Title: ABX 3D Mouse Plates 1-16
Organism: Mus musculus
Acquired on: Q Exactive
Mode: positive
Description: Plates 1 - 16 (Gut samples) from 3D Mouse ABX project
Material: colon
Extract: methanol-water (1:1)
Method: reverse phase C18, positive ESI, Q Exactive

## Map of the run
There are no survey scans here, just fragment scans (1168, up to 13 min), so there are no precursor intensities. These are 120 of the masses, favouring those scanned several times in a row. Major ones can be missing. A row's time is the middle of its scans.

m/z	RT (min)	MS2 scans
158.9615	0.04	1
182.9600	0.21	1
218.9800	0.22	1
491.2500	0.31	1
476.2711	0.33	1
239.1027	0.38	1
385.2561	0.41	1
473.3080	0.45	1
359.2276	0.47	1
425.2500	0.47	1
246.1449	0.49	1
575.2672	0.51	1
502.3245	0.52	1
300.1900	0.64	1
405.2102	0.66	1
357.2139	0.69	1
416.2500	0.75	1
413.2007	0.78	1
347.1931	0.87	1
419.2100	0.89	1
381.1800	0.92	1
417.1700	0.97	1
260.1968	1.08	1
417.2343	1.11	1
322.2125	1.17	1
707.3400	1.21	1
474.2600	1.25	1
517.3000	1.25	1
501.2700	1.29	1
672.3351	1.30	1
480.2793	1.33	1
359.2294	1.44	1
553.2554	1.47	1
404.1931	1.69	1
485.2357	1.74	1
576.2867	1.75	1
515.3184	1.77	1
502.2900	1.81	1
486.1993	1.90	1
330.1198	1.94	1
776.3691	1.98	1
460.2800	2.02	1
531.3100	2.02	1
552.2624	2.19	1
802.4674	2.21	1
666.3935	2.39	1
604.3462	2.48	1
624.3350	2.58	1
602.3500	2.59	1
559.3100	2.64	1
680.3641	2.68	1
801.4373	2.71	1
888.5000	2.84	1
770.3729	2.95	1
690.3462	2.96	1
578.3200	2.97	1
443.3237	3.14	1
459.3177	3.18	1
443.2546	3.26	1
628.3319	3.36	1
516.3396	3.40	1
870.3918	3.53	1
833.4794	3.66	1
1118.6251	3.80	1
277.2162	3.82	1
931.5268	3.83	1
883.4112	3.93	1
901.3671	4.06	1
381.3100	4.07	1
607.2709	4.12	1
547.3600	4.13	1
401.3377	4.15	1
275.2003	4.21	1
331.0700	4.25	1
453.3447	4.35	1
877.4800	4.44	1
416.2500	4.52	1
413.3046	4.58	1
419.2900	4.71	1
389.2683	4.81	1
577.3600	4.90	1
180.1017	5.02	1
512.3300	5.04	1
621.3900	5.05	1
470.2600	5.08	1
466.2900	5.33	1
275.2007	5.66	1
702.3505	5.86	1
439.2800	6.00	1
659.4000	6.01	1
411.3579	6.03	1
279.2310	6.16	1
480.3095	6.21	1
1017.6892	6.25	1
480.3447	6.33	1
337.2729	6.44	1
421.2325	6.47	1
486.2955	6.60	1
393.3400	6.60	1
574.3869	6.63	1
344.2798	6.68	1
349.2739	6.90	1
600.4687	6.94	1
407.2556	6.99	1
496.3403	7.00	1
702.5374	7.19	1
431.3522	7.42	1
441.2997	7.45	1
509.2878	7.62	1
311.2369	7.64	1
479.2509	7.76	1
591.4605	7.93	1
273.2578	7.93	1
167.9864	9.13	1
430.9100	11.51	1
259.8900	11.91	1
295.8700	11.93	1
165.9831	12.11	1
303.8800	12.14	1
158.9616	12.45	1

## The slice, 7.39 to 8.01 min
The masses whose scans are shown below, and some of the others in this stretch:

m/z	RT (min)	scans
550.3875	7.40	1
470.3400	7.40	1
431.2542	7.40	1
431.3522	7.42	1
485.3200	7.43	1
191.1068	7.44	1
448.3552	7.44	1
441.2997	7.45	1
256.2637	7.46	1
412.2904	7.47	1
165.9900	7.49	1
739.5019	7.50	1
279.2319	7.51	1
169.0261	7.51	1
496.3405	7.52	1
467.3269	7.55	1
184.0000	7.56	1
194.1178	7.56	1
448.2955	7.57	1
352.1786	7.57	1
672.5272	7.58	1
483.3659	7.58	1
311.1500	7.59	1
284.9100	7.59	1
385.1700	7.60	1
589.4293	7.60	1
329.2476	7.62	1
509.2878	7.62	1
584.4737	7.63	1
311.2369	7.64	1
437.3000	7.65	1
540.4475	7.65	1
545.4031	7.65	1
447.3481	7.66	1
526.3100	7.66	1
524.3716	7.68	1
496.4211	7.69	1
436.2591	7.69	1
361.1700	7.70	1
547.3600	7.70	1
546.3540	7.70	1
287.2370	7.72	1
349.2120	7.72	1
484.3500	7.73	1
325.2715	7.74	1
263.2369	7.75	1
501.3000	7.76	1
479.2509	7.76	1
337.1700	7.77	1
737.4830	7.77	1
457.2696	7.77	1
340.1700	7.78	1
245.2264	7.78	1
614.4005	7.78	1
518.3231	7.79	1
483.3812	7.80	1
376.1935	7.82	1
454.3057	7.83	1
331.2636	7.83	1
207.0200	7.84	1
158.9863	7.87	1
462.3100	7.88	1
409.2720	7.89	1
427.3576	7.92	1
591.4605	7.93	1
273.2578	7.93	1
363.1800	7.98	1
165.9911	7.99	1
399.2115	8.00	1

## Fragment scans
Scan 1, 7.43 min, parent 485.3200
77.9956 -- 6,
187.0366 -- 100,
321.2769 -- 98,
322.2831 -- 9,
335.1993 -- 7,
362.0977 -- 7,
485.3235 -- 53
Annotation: Ion formula probably C28H46NaO5+. (p = 0.63).
Annotated peaks:
- 187.0366 = C9H8NaO3+
- 321.2769 = C19H38NaO2+
- 485.3235 = C28H46NaO5+ precursor

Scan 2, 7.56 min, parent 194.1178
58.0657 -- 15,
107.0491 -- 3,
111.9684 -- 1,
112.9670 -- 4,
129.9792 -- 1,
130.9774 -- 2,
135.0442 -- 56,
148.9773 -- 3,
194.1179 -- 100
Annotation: [M]+ of C11H16NO2; best candidate, uncertain: (4-carboxyphenyl)methyl-trimethylazanium, C[N+](C)(C)Cc1ccc(C(=O)O)cc1. (p = 0.57).
Possible structures for C11H16NO2 [M]+ (probability):
- (4-carboxyphenyl)methyl-trimethylazanium, C[N+](C)(C)Cc1ccc(C(=O)O)cc1: 57%
- (3-carboxyphenyl)methyl-trimethylazanium, C[N+](C)(C)Cc1cccc(C(=O)O)c1: 6%
- none of these: 37%
Annotated peaks:
- 58.0657 = C3H8N+
- 107.0491 = C7H7O+ (C4H9NO lost)
- 135.0442 = C8H7O2+ (C3H9N lost)
- 194.1179 = C11H16NO2+ precursor

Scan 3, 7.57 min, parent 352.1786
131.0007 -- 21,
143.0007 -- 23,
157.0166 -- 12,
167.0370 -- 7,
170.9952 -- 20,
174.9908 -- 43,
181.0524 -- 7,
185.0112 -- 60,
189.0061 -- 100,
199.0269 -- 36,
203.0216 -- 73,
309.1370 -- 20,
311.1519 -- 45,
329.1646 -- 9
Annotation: Reads as metal adduct ion. (p = 0.76)

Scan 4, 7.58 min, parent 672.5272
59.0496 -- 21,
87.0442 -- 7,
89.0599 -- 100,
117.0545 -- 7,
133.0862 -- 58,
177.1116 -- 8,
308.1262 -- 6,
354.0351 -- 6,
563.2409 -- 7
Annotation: Tentatively CCCCCCCCCCCCCCOCCOCCOCCOCCOCCOCCOCCOCCOCCOCCO or a related isomer (C34H70O11, [M+NH4]+). (p = 0.53). Likely class: Organooxygen compounds.
Annotated peaks:
- 59.0496 = C3H7O+
- 87.0442 = C4H7O2+
- 89.0599 = C4H9O2+
- 117.0545 = C5H9O3+
- 133.0862 = C6H13O3+
- 177.1116 = C8H17O4+

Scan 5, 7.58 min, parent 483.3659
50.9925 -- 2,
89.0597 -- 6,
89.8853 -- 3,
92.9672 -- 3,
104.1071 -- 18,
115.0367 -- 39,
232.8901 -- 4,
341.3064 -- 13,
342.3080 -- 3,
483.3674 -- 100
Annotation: Ion C26H52NaO6+, likely [M+Na]+ of C26H52O6; structure open. This scan alone may not settle the call. (p = 0.76).
Annotated peaks:
- 115.0367 = C3H8NaO3+
- 341.3064 = C21H41O3+
- 483.3674 = C26H52NaO6+ precursor

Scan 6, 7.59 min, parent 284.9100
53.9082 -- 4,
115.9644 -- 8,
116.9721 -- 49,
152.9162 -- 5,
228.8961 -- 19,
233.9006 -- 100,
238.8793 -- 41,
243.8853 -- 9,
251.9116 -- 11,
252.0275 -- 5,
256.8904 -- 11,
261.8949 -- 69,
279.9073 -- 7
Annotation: Reads as inorganic or metal-containing ion. (p = 0.80)

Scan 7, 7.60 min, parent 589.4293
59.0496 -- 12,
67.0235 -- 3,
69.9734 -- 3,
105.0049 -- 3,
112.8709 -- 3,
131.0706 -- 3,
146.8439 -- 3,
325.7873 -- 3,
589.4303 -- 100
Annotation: Composition C30H62NaO9+; not identified further. Another ion of the same compound would help confirm this.

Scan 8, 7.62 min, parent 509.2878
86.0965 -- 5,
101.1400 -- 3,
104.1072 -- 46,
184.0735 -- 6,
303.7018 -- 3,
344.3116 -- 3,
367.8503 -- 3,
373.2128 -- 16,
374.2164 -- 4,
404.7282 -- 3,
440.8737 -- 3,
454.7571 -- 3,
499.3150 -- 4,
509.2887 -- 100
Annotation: By mass alone: 104.1072 C5H14NO+, 86.0965 C5H12N+. Commonly read as 104.1072 (choline), though other structures fit. No formula scored well. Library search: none.

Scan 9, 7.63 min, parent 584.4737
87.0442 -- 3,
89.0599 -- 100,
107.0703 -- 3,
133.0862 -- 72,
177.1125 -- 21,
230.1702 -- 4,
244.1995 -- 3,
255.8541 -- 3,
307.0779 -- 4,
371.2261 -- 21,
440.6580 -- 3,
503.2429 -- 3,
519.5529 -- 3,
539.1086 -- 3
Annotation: Tentatively CCCCCCCCCCCCCCOCCOCCOCCOCCOCCOCCOCCOCCO or a related isomer (C30H62O9, [M+NH4]+). (p = 0.59). Likely class: Organooxygen compounds.
Annotated peaks:
- 89.0599 = C4H9O2+
- 133.0862 = C6H13O3+
- 177.1125 = C8H17O4+
- 371.2261 = C16H35O9+

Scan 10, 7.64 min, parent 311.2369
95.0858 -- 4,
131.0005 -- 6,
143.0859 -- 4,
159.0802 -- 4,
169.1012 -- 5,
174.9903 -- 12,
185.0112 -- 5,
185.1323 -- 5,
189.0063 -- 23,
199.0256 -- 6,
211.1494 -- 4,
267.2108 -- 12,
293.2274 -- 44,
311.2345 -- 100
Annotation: Losses from the precursor: H2O to 293.2274. By mass alone: 169.1012 C13H13+, 143.0859 C11H11+, 95.0858 C7H11+. No formula scored well. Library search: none.

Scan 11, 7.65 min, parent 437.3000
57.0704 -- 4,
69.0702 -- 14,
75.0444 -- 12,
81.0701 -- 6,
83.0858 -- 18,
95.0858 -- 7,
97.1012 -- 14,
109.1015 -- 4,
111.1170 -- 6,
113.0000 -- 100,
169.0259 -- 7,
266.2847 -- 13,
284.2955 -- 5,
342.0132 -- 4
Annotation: Ion C22H46O6P+, likely [M+H]+ of C22H45O6P; structure open. (p = 0.80).
Possible structures for C22H45O6P [M+H]+ (probability):
- CCCCCCCCC=CCCCCCCCCOCC(O)COP(=O)(O)OC (in silico): 18%
- none of these: 82%
Annotated peaks:
- 57.0704 = C4H9+
- 69.0702 = C5H9+
- 75.0444 = C3H7O2+
- 81.0701 = C6H9+
- 83.0858 = C6H11+
- 95.0858 = C7H11+
- 97.1012 = C7H13+
- 109.1015 = C8H13+
- 111.1170 = C8H15+
- 113.0000 = CH6O4P+
- 169.0259 = C4H10O5P+

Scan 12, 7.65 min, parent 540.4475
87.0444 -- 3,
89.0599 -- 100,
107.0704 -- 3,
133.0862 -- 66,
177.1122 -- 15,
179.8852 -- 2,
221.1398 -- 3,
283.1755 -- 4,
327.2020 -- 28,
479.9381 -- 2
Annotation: Tentatively CCCCCCCCCCCCCCOCCOCCOCCOCCOCCOCCOCCO or a related isomer (C28H58O8, [M+NH4]+). (p = 0.61). Likely class: Organooxygen compounds.
Annotated peaks:
- 327.2020 = C14H31O8+

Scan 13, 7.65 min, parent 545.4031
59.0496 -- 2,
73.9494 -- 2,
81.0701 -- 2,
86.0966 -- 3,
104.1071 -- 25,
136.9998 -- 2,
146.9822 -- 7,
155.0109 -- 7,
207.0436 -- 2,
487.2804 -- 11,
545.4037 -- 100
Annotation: Comes out with scan 12, and together they fit one molecule, C28H58O8, as [M+NH4]+ there and [M+Na]+ here. Going by this scan only: By mass alone: 104.1071 C5H14NO+, 86.0966 C5H12N+, 81.0701 C6H9+, 59.0496 C3H7O+. Commonly read as 104.1071 (choline), though other structures fit. No formula scored well. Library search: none.

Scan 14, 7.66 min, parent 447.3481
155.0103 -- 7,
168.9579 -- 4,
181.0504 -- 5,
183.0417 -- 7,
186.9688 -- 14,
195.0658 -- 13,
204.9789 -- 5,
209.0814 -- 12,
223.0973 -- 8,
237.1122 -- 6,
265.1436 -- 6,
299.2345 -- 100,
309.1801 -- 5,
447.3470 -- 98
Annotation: Ion formula probably C28H47O4+. This scan alone may not settle the call.

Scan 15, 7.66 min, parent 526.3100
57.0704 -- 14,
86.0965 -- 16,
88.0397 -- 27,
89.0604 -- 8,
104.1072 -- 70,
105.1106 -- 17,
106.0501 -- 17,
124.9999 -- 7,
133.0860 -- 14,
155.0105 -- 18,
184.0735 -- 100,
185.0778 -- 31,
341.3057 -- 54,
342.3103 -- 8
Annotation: A weak lead: LPS 18:0, C24H48NO9P, [M+H]+. (p = 0.54).
Annotated peaks:
- 57.0704 = C4H9+
- 86.0965 = C5H12N+
- 88.0397 = C3H6NO2+
- 89.0604 = C4H9O2+
- 104.1072 = C5H14NO+
- 106.0501 = C3H8NO3+
- 124.9999 = C2H6O4P+
- 133.0860 = C6H13O3+
- 155.0105 = C3H8O5P+
- 184.0735 = C5H15NO4P+
- 341.3057 = C21H41O3+

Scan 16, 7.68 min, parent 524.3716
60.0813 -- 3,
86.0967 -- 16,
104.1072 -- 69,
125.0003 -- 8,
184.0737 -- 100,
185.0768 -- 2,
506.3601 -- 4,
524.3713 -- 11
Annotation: [M+H]+ of LPC 18:0, C26H54NO7P (rule-based lipid annotation). Branching and the place of the chain on the backbone are not determined.
Annotated peaks:
- 86.0967 = C5H12N+
- 104.1072 = C5H14NO+
- 125.0003 = C2H6O4P+
- 184.0737 = C5H15NO4P+
- 506.3601 = C26H53NO6P+ (H2O lost)
- 524.3713 = C26H55NO7P+ precursor

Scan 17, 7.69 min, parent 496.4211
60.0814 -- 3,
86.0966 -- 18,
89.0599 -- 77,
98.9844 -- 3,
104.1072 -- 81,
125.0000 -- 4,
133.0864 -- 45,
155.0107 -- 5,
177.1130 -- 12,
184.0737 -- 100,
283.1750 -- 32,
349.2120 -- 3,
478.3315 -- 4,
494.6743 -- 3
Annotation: By mass alone: 133.0864 C6H13O3+, 104.1072 C5H14NO+, 89.0599 C4H9O2+, 86.0966 C5H12N+. Commonly read as 133.0864 (polyethylene glycol unit), 104.1072 (choline), 89.0599 (polyethylene glycol unit), though other structures fit. No formula scored well. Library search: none.

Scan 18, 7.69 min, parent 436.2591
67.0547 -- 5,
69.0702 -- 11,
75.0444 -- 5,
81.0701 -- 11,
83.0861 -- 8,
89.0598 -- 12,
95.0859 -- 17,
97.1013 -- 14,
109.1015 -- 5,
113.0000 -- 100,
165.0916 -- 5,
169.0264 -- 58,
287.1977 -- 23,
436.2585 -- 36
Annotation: By mass alone: 97.1013 C7H13+, 95.0859 C7H11+, 89.0598 C4H9O2+, 83.0861 C6H11+, 81.0701 C6H9+, 69.0702 C5H9+, 67.0547 C5H7+. No formula scored well. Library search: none.

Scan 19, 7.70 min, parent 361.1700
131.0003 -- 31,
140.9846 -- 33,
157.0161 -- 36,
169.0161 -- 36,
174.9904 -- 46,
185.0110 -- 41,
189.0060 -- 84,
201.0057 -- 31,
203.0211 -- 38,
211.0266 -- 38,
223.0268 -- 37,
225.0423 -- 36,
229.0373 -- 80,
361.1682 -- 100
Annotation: Reads as nickel adduct ion (NiC17H35O2S+). (p = 0.69)

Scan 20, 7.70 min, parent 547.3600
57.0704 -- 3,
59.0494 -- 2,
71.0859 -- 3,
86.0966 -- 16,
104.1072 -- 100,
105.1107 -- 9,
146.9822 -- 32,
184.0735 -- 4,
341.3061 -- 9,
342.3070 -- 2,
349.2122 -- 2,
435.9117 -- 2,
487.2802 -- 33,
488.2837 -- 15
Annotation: By mass alone: 104.1072 C5H14NO+, 86.0966 C5H12N+. Commonly read as 104.1072 (choline), though other structures fit. No formula scored well. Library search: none.

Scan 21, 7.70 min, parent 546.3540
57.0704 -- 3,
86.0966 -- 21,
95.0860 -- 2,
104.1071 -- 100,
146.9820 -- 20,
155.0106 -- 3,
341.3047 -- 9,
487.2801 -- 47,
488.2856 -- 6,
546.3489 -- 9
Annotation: Comes out with scan 16, and the two masses fit one molecule, C26H54NO7P, as [M+H]+ there and [M+Na]+ here. That would make the ion C26H54NNaO7P+.
Annotated peaks:
- 86.0966 = C5H12N+
- 104.1071 = C5H14NO+
- 146.9820 = C2H5NaO4P+
- 341.3047 = C21H41O3+
- 487.2801 = C23H45NaO7P+ (C3H9N lost)
- 546.3489 = C26H54NNaO7P+ precursor

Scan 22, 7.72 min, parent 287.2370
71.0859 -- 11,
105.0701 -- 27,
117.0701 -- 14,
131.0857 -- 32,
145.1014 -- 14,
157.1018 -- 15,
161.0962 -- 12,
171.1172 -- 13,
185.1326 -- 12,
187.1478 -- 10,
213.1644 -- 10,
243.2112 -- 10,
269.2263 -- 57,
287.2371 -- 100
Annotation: Ion C20H31O+, likely [M+H-H2O]+ of C20H32O2; structure open. (p = 0.86).
Annotated peaks:
- 71.0859 = C5H11+
- 105.0701 = C8H9+
- 117.0701 = C9H9+
- 131.0857 = C10H11+
- 145.1014 = C11H13+
- 157.1018 = C12H13+
- 161.0962 = C11H13O+
- 171.1172 = C13H15+
- 185.1326 = C14H17+
- 187.1478 = C14H19+
- 213.1644 = C16H21+ (C4H10O lost)
- 243.2112 = C18H27+ (C2H4O lost)
- 269.2263 = C20H29+ (H2O lost)
- 287.2371 = C20H31O+ precursor

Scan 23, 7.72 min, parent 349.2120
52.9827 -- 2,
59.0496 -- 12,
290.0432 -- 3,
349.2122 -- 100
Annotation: Ion C19H29N2O4+, likely [M+H]+ of C19H28N2O4; structure open. (p = 0.74).
Annotated peaks:
- 59.0496 = C3H7O+
- 349.2122 = C19H29N2O4+ precursor

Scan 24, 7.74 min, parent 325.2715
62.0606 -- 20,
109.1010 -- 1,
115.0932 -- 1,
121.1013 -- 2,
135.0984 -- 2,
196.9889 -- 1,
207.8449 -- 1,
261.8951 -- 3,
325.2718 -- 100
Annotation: By mass alone: 121.1013 C9H13+, 109.1010 C8H13+, 62.0606 C2H8NO+. No formula scored well. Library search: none.

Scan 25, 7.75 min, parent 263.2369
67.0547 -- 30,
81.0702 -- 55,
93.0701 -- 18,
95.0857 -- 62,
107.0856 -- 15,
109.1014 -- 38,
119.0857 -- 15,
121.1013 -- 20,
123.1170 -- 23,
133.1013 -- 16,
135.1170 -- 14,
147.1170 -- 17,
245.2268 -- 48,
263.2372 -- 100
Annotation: Composition C18H31O+; not identified further. (p = 1.00). Likely class: Fatty Acyls.
Annotated peaks:
- 67.0547 = C5H7+
- 81.0702 = C6H9+
- 93.0701 = C7H9+
- 95.0857 = C7H11+
- 107.0856 = C8H11+
- 109.1014 = C8H13+
- 119.0857 = C9H11+
- 121.1013 = C9H13+
- 123.1170 = C9H15+
- 133.1013 = C10H13+
- 135.1170 = C10H15+
- 147.1170 = C11H15+
- 245.2268 = C18H29+ (H2O lost)
- 263.2372 = C18H31O+ precursor

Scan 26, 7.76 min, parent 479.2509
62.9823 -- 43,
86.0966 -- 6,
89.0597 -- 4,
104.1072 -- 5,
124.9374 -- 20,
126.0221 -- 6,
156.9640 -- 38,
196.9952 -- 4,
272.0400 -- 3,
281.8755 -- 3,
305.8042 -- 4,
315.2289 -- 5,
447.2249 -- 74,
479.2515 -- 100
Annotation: Losses from the precursor: CH4O to 447.2249. By mass alone: 104.1072 C5H14NO+, 89.0597 C4H9O2+, 86.0966 C5H12N+. No formula scored well. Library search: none.

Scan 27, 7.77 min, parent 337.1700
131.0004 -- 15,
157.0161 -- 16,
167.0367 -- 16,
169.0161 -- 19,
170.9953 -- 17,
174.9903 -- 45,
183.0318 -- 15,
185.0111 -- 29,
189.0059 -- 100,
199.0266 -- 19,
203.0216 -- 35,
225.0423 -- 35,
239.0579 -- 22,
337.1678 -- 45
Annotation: Reads as nickel adduct ion (NiC15H35O2S+). (p = 0.66)

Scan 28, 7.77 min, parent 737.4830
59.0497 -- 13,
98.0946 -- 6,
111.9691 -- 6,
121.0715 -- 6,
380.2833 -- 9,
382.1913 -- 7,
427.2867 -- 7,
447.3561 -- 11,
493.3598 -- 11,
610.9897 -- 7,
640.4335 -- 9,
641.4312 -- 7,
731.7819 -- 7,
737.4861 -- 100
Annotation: Ion C40H66N4NaO7+, likely [M+Na]+ of C40H66N4O7; structure open. Another ion of the same compound would help confirm this. (p = 0.83).
Annotated peaks:
- 59.0497 = C3H7O+
- 380.2833 = C25H36N2O+•
- 427.2867 = C27H39O4+
- 737.4861 = C40H66N4NaO7+ precursor

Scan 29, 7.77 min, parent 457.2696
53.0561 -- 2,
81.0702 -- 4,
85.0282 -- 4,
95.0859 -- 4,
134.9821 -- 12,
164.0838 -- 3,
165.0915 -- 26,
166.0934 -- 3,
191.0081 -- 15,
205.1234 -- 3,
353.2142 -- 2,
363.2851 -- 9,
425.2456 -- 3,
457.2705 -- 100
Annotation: Ion C22H43NaO6P+, likely [M+Na]+ of C22H43O6P; structure open. (p = 0.88).
Possible structures for C22H43O6P [M+Na]+ (probability):
- CCCCCCCCCCCCCCCCCC(=O)OCC1COP(=O)(OC)O1 (in silico): 10%
- CCCCCCCCC=CCCCCCCCC1OCC(COP(=O)(O)OC)O1 (in silico): 5%
- none of these: 85%
Annotated peaks:
- 81.0702 = C6H9+
- 85.0282 = C4H5O2+
- 95.0859 = C7H11+
- 134.9821 = CH5NaO4P+
- 164.0838 = C10H12O2+•
- 165.0915 = C10H13O2+
- 191.0081 = C4H9NaO5P+
- 205.1234 = C13H17O2+
- 457.2705 = C22H43NaO6P+ precursor

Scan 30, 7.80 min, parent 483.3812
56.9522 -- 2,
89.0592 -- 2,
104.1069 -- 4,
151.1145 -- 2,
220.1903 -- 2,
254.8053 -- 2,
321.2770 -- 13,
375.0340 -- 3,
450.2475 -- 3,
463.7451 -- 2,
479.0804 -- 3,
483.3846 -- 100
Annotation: By mass alone: 104.1069 C5H14NO+, 89.0592 C4H9O2+. Commonly read as 104.1069 (choline), 89.0592 (polyethylene glycol unit), though other structures fit. No formula scored well. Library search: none.

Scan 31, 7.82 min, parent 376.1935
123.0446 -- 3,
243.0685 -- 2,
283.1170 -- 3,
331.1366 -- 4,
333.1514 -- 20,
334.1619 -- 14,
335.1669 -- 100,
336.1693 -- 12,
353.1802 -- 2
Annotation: Ranked ion formulas (unconfirmed): C21H30NO3S+, score 0.24; C15H31NNaO8+, score 0.16. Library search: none.

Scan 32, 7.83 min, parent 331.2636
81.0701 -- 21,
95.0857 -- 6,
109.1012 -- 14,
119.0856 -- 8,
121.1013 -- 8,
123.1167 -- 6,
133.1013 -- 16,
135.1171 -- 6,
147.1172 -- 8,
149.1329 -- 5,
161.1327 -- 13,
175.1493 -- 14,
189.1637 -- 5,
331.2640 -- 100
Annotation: A weak lead: FA 22:4;O, C22H36O3, [M+H-H2O]+. (p = 0.80).
Annotated peaks:
- 81.0701 = C6H9+
- 95.0857 = C7H11+
- 109.1012 = C8H13+
- 119.0856 = C9H11+
- 121.1013 = C9H13+
- 123.1167 = C9H15+
- 133.1013 = C10H13+
- 135.1171 = C10H15+
- 147.1172 = C11H15+
- 149.1329 = C11H17+
- 161.1327 = C12H17+
- 175.1493 = C13H19+
- 189.1637 = C14H21+
- 331.2640 = C22H35O2+ precursor

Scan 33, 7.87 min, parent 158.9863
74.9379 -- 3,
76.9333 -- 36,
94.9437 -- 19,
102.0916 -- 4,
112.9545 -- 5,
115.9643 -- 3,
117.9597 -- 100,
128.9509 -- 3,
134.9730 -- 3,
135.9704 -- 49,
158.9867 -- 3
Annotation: Reads as inorganic or metal-containing ion. (p = 0.80)

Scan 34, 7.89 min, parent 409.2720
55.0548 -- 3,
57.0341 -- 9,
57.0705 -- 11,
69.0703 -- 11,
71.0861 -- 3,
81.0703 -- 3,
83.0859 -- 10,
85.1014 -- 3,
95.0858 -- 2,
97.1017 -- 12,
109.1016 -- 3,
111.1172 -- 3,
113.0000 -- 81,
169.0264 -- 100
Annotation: Ion C20H42O6P+, likely [M+H]+ of C20H41O6P; structure open. (p = 0.90).
Possible structures for C20H41O6P [M+H]+ (probability):
- CCCCCCCCCCCCCCCC1OCC(COP(=O)(O)OC)O1 (in silico): 19%
- none of these: 81%
Annotated peaks:
- 57.0341 = C3H5O+
- 57.0705 = C4H9+
- 69.0703 = C5H9+
- 83.0859 = C6H11+
- 97.1017 = C7H13+
- 113.0000 = CH6O4P+
- 169.0264 = C4H10O5P+

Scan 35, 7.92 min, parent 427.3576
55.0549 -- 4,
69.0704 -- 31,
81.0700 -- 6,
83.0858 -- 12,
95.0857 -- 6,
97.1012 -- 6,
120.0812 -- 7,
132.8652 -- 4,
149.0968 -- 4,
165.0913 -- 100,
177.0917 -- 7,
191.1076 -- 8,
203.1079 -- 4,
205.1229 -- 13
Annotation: Ion C29H47O2+, likely [M+H]+ of C29H46O2; structure open. (p = 0.84). Likely class: Prenol lipids.
Possible structures for C29H46O2 [M+H]+ (probability):
- CC(C)=CCCC(C)=CCCC(C)CCCC1(C)CCc2c(C)c(O)c(C)c(C)c2O1: 49%
- none of these: 51%
Annotated peaks:
- 69.0704 = C5H9+
- 81.0700 = C6H9+
- 83.0858 = C6H11+
- 95.0857 = C7H11+
- 97.1012 = C7H13+
- 149.0968 = C10H13O+
- 165.0913 = C10H13O2+
- 177.0917 = C11H13O2+
- 191.1076 = C12H15O2+
- 205.1229 = C13H17O2+

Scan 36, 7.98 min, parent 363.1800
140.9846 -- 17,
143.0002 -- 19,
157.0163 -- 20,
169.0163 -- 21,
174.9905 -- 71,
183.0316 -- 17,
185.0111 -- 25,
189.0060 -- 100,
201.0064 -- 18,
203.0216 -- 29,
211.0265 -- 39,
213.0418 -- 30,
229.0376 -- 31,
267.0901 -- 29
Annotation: Reads as metal adduct ion. (p = 0.86)

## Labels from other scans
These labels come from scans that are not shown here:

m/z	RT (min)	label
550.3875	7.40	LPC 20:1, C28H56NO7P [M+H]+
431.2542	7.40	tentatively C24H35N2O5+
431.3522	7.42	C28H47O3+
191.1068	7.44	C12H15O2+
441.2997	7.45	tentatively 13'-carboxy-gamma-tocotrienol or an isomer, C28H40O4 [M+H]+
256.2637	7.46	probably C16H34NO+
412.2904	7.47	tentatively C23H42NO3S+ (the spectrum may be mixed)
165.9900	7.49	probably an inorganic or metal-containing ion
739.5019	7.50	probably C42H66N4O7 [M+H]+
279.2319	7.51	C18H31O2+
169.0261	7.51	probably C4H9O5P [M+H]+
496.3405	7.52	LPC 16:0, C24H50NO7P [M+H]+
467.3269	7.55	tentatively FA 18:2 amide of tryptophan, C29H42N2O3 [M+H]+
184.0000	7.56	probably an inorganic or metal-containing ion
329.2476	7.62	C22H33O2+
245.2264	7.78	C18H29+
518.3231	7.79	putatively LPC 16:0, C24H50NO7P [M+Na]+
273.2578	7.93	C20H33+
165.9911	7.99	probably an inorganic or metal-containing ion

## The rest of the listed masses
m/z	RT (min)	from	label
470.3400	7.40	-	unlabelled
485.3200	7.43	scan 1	tentatively C28H46NaO5+
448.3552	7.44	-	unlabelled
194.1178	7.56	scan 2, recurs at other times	tentatively (4-carboxyphenyl)methyl-trimethylazanium, C11H16NO2 [M]+, usually a lab contaminant (perhaps background, or a peak's tail)
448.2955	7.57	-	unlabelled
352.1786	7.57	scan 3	probably a metal adduct ion
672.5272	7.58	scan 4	tentatively CCCCCCCCCCCCCCOCCOCCOCCOCCOCCOCCOCCOCCOCCOCCO or an isomer, C34H70O11 [M+NH4]+, usually a lab contaminant
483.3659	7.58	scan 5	probably C26H52O6 [M+Na]+
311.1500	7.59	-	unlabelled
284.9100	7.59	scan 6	probably an inorganic or metal-containing ion
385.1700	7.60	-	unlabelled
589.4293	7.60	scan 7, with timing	probably [M+Na]+ of the molecule that gives 584.4737 (tentatively CCCCCCCCCCCCCCOCCOCCOCCOCCOCCOCCOCCOCCO or an isomer), usually a lab contaminant
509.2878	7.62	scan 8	unlabelled
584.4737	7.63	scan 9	tentatively CCCCCCCCCCCCCCOCCOCCOCCOCCOCCOCCOCCOCCO or an isomer, C30H62O9 [M+NH4]+, usually a lab contaminant
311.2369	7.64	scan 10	unlabelled
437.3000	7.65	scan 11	probably C22H45O6P [M+H]+
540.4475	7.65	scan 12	tentatively CCCCCCCCCCCCCCOCCOCCOCCOCCOCCOCCOCCO or an isomer, C28H58O8 [M+NH4]+, usually a lab contaminant
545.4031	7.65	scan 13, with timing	probably [M+Na]+ of the molecule that gives 540.4475 (tentatively CCCCCCCCCCCCCCOCCOCCOCCOCCOCCOCCOCCO or an isomer), usually a lab contaminant
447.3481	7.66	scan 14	tentatively C28H47O4+
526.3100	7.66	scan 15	tentatively LPS 18:0, C24H48NO9P [M+H]+
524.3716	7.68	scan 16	LPC 18:0, C26H54NO7P [M+H]+
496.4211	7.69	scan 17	unlabelled
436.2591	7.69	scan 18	unlabelled
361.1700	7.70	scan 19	probably a nickel adduct ion
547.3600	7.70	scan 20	unlabelled
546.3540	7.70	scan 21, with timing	probably [M+Na]+ of the molecule that gives 524.3716 (LPC 18:0)
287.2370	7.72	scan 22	probably C20H32O2 [M+H-H2O]+
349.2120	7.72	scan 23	probably C19H28N2O4 [M+H]+
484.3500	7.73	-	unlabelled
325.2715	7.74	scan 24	unlabelled
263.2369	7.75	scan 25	C18H31O+
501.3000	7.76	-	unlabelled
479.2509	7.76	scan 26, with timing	probably [M+2Na-H]+ of the molecule that gives 457.2696 (C22H43O6P)
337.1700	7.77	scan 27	probably a nickel adduct ion
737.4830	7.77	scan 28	probably C40H66N4O7 [M+Na]+
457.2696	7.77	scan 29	probably C22H43O6P [M+Na]+
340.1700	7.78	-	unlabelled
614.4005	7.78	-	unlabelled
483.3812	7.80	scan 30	unlabelled
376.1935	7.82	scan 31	unlabelled
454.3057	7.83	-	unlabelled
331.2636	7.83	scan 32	tentatively FA 22:4;O, C22H36O3 [M+H-H2O]+
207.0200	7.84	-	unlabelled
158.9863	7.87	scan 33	probably an inorganic or metal-containing ion
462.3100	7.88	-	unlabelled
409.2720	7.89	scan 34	probably C20H41O6P [M+H]+
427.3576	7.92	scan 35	probably C29H46O2 [M+H]+
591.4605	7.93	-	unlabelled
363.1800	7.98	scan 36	probably a metal adduct ion
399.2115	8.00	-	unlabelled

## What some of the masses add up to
- At 7.63 min, 2 masses probably come from one molecule, tentatively CCCCCCCCCCCCCCOCCOCCOCCOCCOCCOCCOCCOCCO or an isomer (C30H62O9), usually a lab contaminant: 584.4737 [M+NH4]+ and 589.4293 [M+Na]+.
- At 7.65 min, 2 masses probably come from one molecule, tentatively CCCCCCCCCCCCCCOCCOCCOCCOCCOCCOCCOCCO or an isomer (C28H58O8), usually a lab contaminant: 540.4475 [M+NH4]+ and 545.4031 [M+Na]+.
- At 7.68 min, 2 masses probably come from one molecule, LPC 18:0 (C26H54NO7P): 524.3716 [M+H]+ and 546.3540 [M+Na]+.
- At 7.77 min, 2 masses probably come from one molecule, C22H43O6P: 457.2696 [M+Na]+ and 479.2509 [M+2Na-H]+.